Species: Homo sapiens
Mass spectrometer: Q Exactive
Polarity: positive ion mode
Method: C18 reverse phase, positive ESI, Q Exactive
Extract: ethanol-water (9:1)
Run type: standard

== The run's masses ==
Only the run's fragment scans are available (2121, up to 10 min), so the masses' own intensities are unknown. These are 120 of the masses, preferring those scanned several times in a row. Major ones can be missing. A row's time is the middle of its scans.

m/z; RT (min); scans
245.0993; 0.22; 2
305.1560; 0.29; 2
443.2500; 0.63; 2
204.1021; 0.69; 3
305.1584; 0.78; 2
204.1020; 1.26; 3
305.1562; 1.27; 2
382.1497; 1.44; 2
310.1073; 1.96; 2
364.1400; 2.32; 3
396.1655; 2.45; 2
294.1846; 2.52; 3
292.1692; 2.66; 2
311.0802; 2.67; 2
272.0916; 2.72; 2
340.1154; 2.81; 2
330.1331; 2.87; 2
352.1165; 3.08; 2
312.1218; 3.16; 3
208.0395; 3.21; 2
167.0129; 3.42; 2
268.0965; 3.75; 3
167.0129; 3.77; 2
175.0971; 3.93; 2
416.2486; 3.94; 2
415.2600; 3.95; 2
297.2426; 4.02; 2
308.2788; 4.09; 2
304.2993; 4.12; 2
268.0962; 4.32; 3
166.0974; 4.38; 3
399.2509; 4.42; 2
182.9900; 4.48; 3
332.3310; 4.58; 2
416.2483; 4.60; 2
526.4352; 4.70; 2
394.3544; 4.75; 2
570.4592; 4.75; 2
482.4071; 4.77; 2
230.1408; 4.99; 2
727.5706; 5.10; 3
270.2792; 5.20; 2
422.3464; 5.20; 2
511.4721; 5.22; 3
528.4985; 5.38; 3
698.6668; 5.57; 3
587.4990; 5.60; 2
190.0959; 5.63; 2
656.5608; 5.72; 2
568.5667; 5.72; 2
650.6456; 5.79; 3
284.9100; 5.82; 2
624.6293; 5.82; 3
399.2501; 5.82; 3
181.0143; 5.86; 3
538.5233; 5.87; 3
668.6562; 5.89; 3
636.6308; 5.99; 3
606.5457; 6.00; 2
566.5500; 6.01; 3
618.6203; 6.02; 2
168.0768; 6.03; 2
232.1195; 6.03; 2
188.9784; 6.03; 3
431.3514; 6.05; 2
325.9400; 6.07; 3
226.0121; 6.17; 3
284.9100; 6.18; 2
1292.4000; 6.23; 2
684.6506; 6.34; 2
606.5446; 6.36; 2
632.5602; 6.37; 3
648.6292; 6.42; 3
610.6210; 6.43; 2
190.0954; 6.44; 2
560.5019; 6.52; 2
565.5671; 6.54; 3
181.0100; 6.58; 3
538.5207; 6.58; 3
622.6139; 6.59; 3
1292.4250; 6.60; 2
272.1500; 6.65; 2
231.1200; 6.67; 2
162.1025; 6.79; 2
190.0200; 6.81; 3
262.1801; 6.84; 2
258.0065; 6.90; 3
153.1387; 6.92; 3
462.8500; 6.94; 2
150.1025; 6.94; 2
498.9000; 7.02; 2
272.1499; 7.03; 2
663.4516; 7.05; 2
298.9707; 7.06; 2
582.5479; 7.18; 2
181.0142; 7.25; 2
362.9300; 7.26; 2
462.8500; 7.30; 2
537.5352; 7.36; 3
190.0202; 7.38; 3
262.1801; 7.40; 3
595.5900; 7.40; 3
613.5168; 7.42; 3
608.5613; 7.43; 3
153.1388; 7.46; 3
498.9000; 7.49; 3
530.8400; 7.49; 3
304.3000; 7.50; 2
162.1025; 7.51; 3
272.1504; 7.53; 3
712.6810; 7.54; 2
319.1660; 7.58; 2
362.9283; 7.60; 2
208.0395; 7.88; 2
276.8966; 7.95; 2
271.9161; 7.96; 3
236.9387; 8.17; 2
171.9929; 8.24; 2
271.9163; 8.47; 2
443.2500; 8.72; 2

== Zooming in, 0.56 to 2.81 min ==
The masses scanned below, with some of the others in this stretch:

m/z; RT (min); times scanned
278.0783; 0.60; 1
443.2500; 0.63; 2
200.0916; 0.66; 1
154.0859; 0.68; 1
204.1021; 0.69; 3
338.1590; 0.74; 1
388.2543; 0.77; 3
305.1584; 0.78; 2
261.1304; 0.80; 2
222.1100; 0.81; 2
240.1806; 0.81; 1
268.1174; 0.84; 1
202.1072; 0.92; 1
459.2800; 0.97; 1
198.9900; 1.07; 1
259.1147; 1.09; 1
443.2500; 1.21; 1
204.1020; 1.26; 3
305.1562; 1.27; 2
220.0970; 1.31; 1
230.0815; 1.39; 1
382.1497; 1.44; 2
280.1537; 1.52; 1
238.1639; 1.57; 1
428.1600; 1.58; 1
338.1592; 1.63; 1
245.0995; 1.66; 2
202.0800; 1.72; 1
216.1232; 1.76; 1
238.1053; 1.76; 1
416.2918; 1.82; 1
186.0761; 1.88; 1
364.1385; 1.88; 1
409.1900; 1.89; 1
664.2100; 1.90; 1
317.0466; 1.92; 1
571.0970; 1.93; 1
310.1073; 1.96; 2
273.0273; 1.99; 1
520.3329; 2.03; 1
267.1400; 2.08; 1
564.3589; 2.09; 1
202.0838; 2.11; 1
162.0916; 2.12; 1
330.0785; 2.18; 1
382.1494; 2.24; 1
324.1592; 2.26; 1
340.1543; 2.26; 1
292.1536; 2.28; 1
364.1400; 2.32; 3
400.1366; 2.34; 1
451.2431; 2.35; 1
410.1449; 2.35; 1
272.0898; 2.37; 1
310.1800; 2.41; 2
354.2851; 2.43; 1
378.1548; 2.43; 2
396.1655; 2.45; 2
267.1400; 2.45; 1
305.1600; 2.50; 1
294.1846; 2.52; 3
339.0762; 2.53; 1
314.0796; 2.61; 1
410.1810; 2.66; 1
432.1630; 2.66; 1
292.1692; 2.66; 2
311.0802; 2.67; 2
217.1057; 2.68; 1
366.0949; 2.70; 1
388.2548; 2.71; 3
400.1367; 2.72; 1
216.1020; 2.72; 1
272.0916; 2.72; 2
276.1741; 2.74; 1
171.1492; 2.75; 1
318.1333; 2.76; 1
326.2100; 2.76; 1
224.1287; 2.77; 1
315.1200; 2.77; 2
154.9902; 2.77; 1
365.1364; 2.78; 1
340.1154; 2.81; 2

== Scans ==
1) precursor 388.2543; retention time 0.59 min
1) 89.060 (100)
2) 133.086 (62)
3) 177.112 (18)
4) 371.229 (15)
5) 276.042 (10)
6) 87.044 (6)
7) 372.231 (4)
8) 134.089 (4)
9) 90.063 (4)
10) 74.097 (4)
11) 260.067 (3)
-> Likely Octaethylene glycol, OCCOCCOCCOCCOCCOCCOCCOCCO (C16H34O9, [M+NH4]+). Estimated probability 0.89. Likely class: Organooxygen compounds.
Fragment ions: m/z 87.044 C4H7O2+; m/z 89.060 C4H9O2+; m/z 133.086 C6H13O3+; m/z 177.112 C8H17O4+; m/z 371.229 C16H35O9+ loss of NH3
Ranked candidates for C16H34O9 [M+NH4]+: 0.89 Octaethylene glycol, OCCOCCOCCOCCOCCOCCOCCOCCO; 0.11 other

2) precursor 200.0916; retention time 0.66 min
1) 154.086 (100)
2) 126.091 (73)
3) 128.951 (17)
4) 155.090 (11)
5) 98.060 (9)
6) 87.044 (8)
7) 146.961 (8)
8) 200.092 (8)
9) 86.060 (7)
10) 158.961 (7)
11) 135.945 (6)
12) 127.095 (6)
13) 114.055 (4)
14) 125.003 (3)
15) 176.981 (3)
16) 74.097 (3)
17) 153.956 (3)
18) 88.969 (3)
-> C9H14NO4+; most likely C9H13NO4 as [M+H]+. No structure assigned. Estimated probability 0.75.
Fragment ions: m/z 86.060 C4H8NO+; m/z 87.044 C4H7O2+; m/z 98.060 C5H8NO+; m/z 126.091 C7H12NO+ loss of C2H2O3; m/z 154.086 C8H12NO2+ loss of CH2O2; m/z 200.092 C9H14NO4+ (precursor)
Ranked candidates for C9H13NO4 [M+H]+: 0.13 4-(2,6-dioxopiperidin-1-yl)butanoic acid, O=C(O)CCCN1C(=O)CCCC1=O; 0.87 other

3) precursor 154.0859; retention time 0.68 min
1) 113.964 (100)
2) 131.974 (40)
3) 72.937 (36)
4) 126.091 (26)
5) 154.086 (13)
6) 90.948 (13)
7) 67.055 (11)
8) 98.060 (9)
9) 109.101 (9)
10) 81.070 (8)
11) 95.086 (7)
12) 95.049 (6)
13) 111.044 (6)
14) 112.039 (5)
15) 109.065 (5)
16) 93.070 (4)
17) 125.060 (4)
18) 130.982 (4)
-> Best ion formula, uncertain: C8H12NO2+. Much of the strong signal is not assigned to this ion.

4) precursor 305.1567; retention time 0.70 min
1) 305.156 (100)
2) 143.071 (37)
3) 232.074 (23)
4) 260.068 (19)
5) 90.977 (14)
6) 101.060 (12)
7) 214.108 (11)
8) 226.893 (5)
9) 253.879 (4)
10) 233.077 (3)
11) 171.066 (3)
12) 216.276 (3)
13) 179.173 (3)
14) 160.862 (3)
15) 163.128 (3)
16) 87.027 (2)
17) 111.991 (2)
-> Best ion formula, uncertain: C12H26NaO7+. This ion alone may not settle the call.

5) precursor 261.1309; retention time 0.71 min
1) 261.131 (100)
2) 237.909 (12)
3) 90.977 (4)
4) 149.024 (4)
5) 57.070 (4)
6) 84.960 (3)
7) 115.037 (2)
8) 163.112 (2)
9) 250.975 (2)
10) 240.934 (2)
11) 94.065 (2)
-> Best ion formula, uncertain: C12H21O6+. This ion alone may not settle the call.

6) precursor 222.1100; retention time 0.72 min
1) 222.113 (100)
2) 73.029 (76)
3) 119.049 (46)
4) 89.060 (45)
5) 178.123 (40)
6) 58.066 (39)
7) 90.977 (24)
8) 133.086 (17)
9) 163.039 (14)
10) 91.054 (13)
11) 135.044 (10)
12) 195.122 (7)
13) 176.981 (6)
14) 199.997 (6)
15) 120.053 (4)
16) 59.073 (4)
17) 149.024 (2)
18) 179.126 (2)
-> C12H16NO3+; most likely C12H15NO3 as [M+H]+. No structure assigned. Estimated probability 0.88.
Fragment ions: m/z 58.066 C3H8N+; m/z 73.029 C3H5O2+; m/z 91.054 C7H7+; m/z 119.049 C8H7O+; m/z 135.044 C8H7O2+ loss of C4H9NO; m/z 163.039 C9H7O3+ loss of C3H9N; m/z 178.123 C11H16NO+ loss of CO2; m/z 222.113 C12H16NO3+ (precursor)

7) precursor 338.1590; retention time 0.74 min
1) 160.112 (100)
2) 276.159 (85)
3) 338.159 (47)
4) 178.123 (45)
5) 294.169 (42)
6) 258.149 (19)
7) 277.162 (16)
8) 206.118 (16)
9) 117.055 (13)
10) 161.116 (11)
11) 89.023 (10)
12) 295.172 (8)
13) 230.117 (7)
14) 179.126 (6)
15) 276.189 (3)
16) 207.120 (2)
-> C17H24NO6+; most likely C17H23NO6 as [M+H]+. No structure assigned. Estimated probability 0.73.
Fragment ions: m/z 89.023 C3H5O3+; m/z 117.055 C5H9O3+; m/z 160.112 C11H14N+; m/z 178.123 C11H16NO+; m/z 206.118 C12H16NO2+; m/z 230.117 C14H16NO2+; m/z 258.149 C16H20NO2+ loss of CH4O4; m/z 276.159 C16H22NO3+ loss of CH2O3; m/z 294.169 C16H24NO4+ loss of CO2; m/z 338.159 C17H24NO6+ (precursor)

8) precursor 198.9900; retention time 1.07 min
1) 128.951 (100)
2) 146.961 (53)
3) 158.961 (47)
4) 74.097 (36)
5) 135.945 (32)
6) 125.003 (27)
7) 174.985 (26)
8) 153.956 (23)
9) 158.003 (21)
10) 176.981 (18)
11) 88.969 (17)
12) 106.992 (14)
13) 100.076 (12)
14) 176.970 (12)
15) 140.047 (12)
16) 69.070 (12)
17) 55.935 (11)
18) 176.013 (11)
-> Probably not a sample metabolite as such: iron adduct ion, FeC3H11O6+. Estimated probability 0.94.

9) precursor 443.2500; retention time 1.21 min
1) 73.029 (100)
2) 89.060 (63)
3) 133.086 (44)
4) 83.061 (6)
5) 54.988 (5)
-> C19H39O11+; most likely C19H38O11 as [M+H]+. No structure assigned. Estimated probability 0.76.
Fragment ions: m/z 73.029 C3H5O2+; m/z 89.060 C4H9O2+; m/z 133.086 C6H13O3+
Ranked candidates for C19H38O11 [M+H]+: 0.17 O=COCCOCCOCCOCCOCCOCCOCCOCCOCCO (in silico); 0.05 O=C(O)CCOCCOCCOCCOCCOCCOCCOCCOCCO; 0.78 other

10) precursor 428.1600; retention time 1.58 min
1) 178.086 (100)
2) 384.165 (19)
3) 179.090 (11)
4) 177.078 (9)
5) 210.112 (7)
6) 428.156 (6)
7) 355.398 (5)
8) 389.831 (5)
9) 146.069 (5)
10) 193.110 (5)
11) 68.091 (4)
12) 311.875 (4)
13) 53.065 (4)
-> Formula candidates: C25H22N3O4+ 0.13.

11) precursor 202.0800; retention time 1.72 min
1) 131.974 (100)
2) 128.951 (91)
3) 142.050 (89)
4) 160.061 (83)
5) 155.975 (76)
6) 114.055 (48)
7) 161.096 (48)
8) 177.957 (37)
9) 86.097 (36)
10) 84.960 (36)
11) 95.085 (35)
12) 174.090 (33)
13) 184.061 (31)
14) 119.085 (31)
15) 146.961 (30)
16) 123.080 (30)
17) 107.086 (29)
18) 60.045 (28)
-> Low-mass fragments fit 60.045 C2H6NO+.

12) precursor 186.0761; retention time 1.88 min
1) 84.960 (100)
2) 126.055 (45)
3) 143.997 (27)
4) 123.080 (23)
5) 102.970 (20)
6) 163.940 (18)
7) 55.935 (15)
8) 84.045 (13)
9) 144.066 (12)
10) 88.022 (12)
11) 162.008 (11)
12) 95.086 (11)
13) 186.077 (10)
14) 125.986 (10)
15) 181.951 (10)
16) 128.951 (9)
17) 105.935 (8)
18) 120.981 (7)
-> Best ion formula, uncertain: C8H12NO4+. Much of the strong signal is not assigned to this ion.

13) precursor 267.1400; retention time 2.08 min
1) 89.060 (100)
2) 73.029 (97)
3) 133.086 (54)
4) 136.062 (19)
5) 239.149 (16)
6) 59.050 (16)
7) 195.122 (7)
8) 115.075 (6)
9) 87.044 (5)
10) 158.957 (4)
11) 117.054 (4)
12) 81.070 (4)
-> Low-mass fragments fit 89.060 C4H9O2+, 87.044 C4H7O2+, 73.029 C3H5O2+, 59.050 C3H7O+.

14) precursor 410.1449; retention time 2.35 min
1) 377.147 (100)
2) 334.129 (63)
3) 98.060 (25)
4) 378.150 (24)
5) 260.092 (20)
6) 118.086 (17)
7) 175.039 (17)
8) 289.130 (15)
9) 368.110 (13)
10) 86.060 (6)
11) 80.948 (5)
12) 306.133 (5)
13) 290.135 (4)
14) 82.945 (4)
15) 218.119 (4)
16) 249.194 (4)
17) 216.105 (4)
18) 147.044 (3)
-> Formula candidates: C19H24NO9+ 0.67. Under C19H24NO9+: assigned ions: 334.129 C17H20NO6+, 306.133 C16H20NO5+, 289.130 C13H21O7+, 260.092 C14H14NO4+, 218.119 C13H16NO2+, 175.039 C10H7O3+.

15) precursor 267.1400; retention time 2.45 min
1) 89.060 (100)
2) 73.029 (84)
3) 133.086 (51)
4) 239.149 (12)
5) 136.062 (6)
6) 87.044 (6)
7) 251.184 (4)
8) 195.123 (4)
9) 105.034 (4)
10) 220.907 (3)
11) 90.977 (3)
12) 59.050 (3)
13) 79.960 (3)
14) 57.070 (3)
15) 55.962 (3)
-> Low-mass fragments fit 89.060 C4H9O2+, 87.044 C4H7O2+, 73.029 C3H5O2+.

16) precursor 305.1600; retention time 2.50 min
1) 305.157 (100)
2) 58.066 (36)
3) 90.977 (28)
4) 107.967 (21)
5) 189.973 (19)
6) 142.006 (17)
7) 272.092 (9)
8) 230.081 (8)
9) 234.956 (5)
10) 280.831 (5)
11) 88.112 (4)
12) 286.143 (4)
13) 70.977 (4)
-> Low-mass fragments fit 88.112 C5H14N+, 58.066 C3H8N+.

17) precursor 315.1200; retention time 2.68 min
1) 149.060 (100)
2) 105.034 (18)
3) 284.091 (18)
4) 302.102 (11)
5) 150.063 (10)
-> Likely Diethylene glycol dibenzoate, O=C(OCCOCCOC(=O)c1ccccc1)c1ccccc1 (C18H18O5, [M+H]+). A better scan would help confirm this. Estimated probability 0.73.
Fragment ions: m/z 105.034 C7H5O+ benzoyl; m/z 149.060 C9H9O2+
Ranked candidates for C18H18O5 [M+H]+: 0.73 Diethylene glycol dibenzoate, O=C(OCCOCCOC(=O)c1ccccc1)c1ccccc1; 0.27 other

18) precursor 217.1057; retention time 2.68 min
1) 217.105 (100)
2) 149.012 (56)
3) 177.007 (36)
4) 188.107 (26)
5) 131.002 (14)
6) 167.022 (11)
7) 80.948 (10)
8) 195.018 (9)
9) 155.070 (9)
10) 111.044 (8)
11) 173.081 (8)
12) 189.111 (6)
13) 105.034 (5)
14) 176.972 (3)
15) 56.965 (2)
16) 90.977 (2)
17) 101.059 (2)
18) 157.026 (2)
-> Best ion formula, uncertain: C13H14NO2+. What was isolated is the M+1 isotope of that ion.

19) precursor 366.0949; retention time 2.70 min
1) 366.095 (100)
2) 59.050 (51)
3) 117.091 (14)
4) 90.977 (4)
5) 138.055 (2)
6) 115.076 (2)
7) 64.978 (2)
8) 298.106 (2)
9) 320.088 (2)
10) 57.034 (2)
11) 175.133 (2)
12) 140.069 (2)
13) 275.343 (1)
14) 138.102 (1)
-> Best ion formula, uncertain: C18H17NNaO6+. This ion alone may not settle the call. Estimated probability 0.74.
Fragment ions: m/z 59.050 C3H7O+; m/z 115.076 C6H11O2+; m/z 138.055 C7H8NO2+; m/z 366.095 C18H17NNaO6+ (precursor)

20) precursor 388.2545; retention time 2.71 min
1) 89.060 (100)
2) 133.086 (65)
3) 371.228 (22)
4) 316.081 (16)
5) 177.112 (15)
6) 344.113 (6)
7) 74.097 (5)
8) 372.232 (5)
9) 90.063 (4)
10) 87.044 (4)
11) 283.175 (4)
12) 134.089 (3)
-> Likely Octaethylene glycol, OCCOCCOCCOCCOCCOCCOCCOCCO (C16H34O9, [M+NH4]+). Estimated probability 0.89. Likely class: Organooxygen compounds.
Fragment ions: m/z 87.044 C4H7O2+; m/z 89.060 C4H9O2+; m/z 133.086 C6H13O3+; m/z 177.112 C8H17O4+; m/z 371.228 C16H35O9+ loss of NH3
Ranked candidates for C16H34O9 [M+NH4]+: 0.89 Octaethylene glycol, OCCOCCOCCOCCOCCOCCOCCOCCO; 0.11 other

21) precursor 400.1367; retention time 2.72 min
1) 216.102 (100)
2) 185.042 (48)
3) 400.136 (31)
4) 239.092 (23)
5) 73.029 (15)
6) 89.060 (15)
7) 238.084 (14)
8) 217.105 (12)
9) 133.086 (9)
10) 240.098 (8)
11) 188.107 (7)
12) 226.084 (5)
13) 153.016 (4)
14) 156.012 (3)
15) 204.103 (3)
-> C19H23NNaO7+; most likely C19H23NO7 as [M+Na]+. No structure assigned. Estimated probability 0.84.
Fragment ions: m/z 73.029 C3H5O2+; m/z 89.060 C4H9O2+; m/z 133.086 C6H13O3+; m/z 185.042 C6H10NaO5+; m/z 188.107 C12H14NO+; m/z 216.102 C13H14NO2+; m/z 226.084 C12H13NNaO2+; m/z 238.084 C13H13NNaO2+; m/z 239.092 C12H15O5+; m/z 400.136 C19H23NNaO7+ (precursor)

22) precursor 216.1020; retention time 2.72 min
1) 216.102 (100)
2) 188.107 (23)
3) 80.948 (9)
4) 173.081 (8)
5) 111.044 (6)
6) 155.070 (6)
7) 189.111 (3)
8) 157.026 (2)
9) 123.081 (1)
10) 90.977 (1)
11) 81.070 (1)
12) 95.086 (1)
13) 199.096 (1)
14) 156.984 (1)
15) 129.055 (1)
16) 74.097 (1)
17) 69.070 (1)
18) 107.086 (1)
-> Best ion formula, uncertain: C13H14NO2+. Estimated probability 0.53.
Fragment ions: m/z 69.070 C5H9+; m/z 81.070 C6H9+; m/z 95.086 C7H11+; m/z 107.086 C8H11+; m/z 111.044 C6H7O2+; m/z 123.081 C8H11O+ loss of C5H3NO; m/z 188.107 C12H14NO+ loss of CO; m/z 216.102 C13H14NO2+ (precursor)

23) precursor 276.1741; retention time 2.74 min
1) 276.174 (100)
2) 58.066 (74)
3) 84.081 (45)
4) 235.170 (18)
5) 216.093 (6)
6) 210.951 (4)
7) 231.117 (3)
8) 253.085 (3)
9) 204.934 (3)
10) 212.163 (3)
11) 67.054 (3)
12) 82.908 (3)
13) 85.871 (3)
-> [M+H]+ of C20H21N; best candidate, uncertain: cyclobenzaprine, CN(C)CCC=C1c2ccccc2C=Cc2ccccc21. Estimated probability 0.54. Likely class: Dibenzocycloheptenes.
Fragment ions: m/z 58.066 C3H8N+; m/z 84.081 C5H10N+; m/z 231.117 C18H15+ loss of C2H7N; m/z 276.174 C20H22N+ (precursor)
Ranked candidates: 0.54 cyclobenzaprine, CN(C)CCC=C1c2ccccc2C=Cc2ccccc21 as [M+H]+; 0.12 E-10-Hydroxyamitriptyline, CN(C)CCC=C1c2ccccc2CC(O)c2ccccc21 as [M+H-H2O]+; 0.34 other

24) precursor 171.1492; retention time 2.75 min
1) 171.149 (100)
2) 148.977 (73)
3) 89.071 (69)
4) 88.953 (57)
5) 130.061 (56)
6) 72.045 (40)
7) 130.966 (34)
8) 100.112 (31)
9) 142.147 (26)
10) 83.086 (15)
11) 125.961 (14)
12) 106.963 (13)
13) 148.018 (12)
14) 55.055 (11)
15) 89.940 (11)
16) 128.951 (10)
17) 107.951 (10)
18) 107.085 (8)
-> C9H19N2O+; most likely C9H18N2O as [M+H]+. No structure assigned.

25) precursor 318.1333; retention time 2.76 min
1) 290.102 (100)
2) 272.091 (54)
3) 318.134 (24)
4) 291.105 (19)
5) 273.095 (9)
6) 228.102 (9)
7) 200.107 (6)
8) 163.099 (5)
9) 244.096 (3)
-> C17H20NO5+; most likely C17H19NO5 as [M+H]+. No structure assigned. Estimated probability 0.88.
Fragment ions: m/z 200.107 C13H14NO+; m/z 228.102 C14H14NO2+ loss of C3H6O3; m/z 272.091 C15H14NO4+ loss of C2H6O; m/z 290.102 C15H16NO5+ loss of C2H4; m/z 318.134 C17H20NO5+ (precursor)

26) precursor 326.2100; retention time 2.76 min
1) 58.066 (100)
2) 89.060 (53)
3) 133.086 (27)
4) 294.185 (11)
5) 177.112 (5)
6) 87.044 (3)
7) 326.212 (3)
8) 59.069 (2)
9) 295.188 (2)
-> Best ion formula, uncertain: C21H28NO2+. Estimated probability 0.68.
Fragment ions: m/z 58.066 C3H8N+; m/z 294.185 C20H24NO+ loss of CH4O; m/z 326.212 C21H28NO2+ (precursor)

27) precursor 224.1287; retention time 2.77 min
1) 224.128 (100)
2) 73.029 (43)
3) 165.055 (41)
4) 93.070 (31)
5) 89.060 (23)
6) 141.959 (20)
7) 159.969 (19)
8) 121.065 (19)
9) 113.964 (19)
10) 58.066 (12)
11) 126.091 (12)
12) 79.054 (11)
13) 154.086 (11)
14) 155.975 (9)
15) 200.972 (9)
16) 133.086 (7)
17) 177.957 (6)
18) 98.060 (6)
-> Best ion formula, uncertain: C12H18NO3+. Estimated probability 0.85.
Fragment ions: m/z 58.066 C3H8N+; m/z 73.029 C3H5O2+; m/z 79.054 C6H7+; m/z 93.070 C7H9+; m/z 98.060 C5H8NO+; m/z 121.065 C8H9O+; m/z 126.091 C7H12NO+ loss of C5H6O2; m/z 154.086 C8H12NO2+ loss of C4H6O; m/z 165.055 C9H9O3+ loss of C3H9N; m/z 224.128 C12H18NO3+ (precursor)

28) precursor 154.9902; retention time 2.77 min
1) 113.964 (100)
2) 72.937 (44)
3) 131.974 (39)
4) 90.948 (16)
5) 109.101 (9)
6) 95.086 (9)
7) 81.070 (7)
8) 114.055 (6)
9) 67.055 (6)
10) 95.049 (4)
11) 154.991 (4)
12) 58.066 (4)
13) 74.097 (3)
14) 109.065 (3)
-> Reads as inorganic or metal-containing ion. Estimated probability 0.80.

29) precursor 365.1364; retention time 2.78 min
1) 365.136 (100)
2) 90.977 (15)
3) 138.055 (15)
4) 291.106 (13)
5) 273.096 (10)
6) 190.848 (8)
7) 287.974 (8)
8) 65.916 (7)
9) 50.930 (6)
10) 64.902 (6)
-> Best ion formula, uncertain: C20H22NaO5+. A better scan would help confirm this.

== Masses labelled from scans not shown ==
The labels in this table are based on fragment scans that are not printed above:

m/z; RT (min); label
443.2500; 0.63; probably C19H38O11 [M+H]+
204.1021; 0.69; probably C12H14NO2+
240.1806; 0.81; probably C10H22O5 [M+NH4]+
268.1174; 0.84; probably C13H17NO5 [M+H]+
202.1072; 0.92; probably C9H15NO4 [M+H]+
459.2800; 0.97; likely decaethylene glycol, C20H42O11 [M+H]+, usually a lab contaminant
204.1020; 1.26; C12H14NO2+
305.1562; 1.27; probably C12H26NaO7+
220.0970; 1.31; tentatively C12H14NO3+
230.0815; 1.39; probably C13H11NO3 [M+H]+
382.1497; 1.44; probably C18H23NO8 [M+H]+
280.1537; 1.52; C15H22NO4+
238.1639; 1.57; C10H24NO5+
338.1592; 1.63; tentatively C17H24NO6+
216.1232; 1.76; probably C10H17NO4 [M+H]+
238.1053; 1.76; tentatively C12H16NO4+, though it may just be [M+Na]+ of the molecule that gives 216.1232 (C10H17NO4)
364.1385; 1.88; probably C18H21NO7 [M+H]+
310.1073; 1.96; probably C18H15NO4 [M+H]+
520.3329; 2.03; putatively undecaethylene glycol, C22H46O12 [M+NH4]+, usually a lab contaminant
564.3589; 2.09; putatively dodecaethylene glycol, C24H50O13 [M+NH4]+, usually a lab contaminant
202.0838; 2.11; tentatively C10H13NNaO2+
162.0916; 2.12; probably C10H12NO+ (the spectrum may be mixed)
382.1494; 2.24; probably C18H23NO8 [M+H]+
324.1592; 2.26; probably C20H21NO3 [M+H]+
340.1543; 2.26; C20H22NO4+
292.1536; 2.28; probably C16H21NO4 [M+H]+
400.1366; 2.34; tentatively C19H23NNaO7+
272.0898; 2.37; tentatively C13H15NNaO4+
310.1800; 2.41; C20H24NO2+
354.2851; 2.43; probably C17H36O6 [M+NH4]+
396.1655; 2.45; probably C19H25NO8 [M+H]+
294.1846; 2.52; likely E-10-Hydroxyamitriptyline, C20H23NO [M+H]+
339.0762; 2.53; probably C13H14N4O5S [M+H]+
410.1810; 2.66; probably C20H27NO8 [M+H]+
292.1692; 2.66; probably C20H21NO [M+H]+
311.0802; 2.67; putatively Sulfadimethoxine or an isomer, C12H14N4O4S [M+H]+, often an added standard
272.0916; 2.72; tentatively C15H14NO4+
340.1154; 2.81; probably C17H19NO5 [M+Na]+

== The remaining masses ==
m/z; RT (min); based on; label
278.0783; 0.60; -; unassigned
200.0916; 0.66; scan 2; probably C9H13NO4 [M+H]+
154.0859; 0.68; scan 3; tentatively C8H12NO2+ (the spectrum may be mixed)
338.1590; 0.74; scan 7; probably C17H23NO6 [M+H]+
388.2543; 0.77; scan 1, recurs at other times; likely Octaethylene glycol, C16H34O9 [M+NH4]+, usually a lab contaminant (perhaps background, or a peak's tail)
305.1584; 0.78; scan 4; tentatively C12H26NaO7+
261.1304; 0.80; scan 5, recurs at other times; tentatively C12H21O6+ (perhaps background, or a peak's tail)
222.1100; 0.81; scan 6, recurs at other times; probably C12H15NO3 [M+H]+ (perhaps background, or a peak's tail)
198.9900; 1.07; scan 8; probably an iron adduct ion
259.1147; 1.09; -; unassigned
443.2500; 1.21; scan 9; probably C19H38O11 [M+H]+
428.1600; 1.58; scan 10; unassigned
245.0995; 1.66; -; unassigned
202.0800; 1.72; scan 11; unassigned
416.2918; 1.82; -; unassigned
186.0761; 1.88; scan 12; tentatively C8H12NO4+ (the spectrum may be mixed)
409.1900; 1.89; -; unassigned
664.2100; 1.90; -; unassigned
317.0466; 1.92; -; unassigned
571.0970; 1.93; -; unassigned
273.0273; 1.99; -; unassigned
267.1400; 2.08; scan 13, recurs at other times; unassigned (perhaps background, or a peak's tail)
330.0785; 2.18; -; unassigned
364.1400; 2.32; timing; probably [M+H-H2O]+ of the molecule that gives 382.1494 (C18H23NO8)
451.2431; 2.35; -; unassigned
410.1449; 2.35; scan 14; unassigned
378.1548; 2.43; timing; probably [M+H-H2O]+ of the molecule that gives 396.1655 (C19H25NO8)
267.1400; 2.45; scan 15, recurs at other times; unassigned (perhaps background, or a peak's tail)
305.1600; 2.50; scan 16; unassigned
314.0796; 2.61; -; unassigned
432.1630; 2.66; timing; probably [M+Na]+ of the molecule that gives 410.1810 (C20H27NO8)
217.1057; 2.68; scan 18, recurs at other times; perhaps an isotope peak of C13H14NO2+ (perhaps background, or a peak's tail)
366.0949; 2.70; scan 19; tentatively C18H17NNaO6+
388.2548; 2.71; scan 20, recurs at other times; likely Octaethylene glycol, C16H34O9 [M+NH4]+, usually a lab contaminant (perhaps background, or a peak's tail)
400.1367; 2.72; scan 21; probably C19H23NO7 [M+Na]+
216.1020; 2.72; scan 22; tentatively C13H14NO2+
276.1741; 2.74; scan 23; tentatively cyclobenzaprine, C20H21N [M+H]+
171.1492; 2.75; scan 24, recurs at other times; probably C9H18N2O [M+H]+ (perhaps background, or a peak's tail)
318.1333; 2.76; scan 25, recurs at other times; probably C17H19NO5 [M+H]+ (perhaps background, or a peak's tail)
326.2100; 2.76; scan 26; tentatively C21H28NO2+
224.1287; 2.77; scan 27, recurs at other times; tentatively C12H18NO3+ (perhaps background, or a peak's tail)
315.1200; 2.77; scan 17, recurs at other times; likely Diethylene glycol dibenzoate, C18H18O5 [M+H]+, usually a lab contaminant (perhaps background, or a peak's tail)
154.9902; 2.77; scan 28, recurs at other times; probably an inorganic or metal-containing ion (perhaps background, or a peak's tail)
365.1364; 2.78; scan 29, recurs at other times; tentatively C20H22NaO5+ (perhaps background, or a peak's tail)

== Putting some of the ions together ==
- At 2.24 min, 2 masses probably come from one molecule, C18H23NO8: 382.1494 [M+H]+ and 364.1400 [M+H-H2O]+.
- At 2.45 min, 2 masses probably come from one molecule, C19H25NO8: 396.1655 [M+H]+ and 378.1548 [M+H-H2O]+.
- At 2.66 min, 2 masses probably come from one molecule, C20H27NO8: 410.1810 [M+H]+ and 432.1630 [M+Na]+.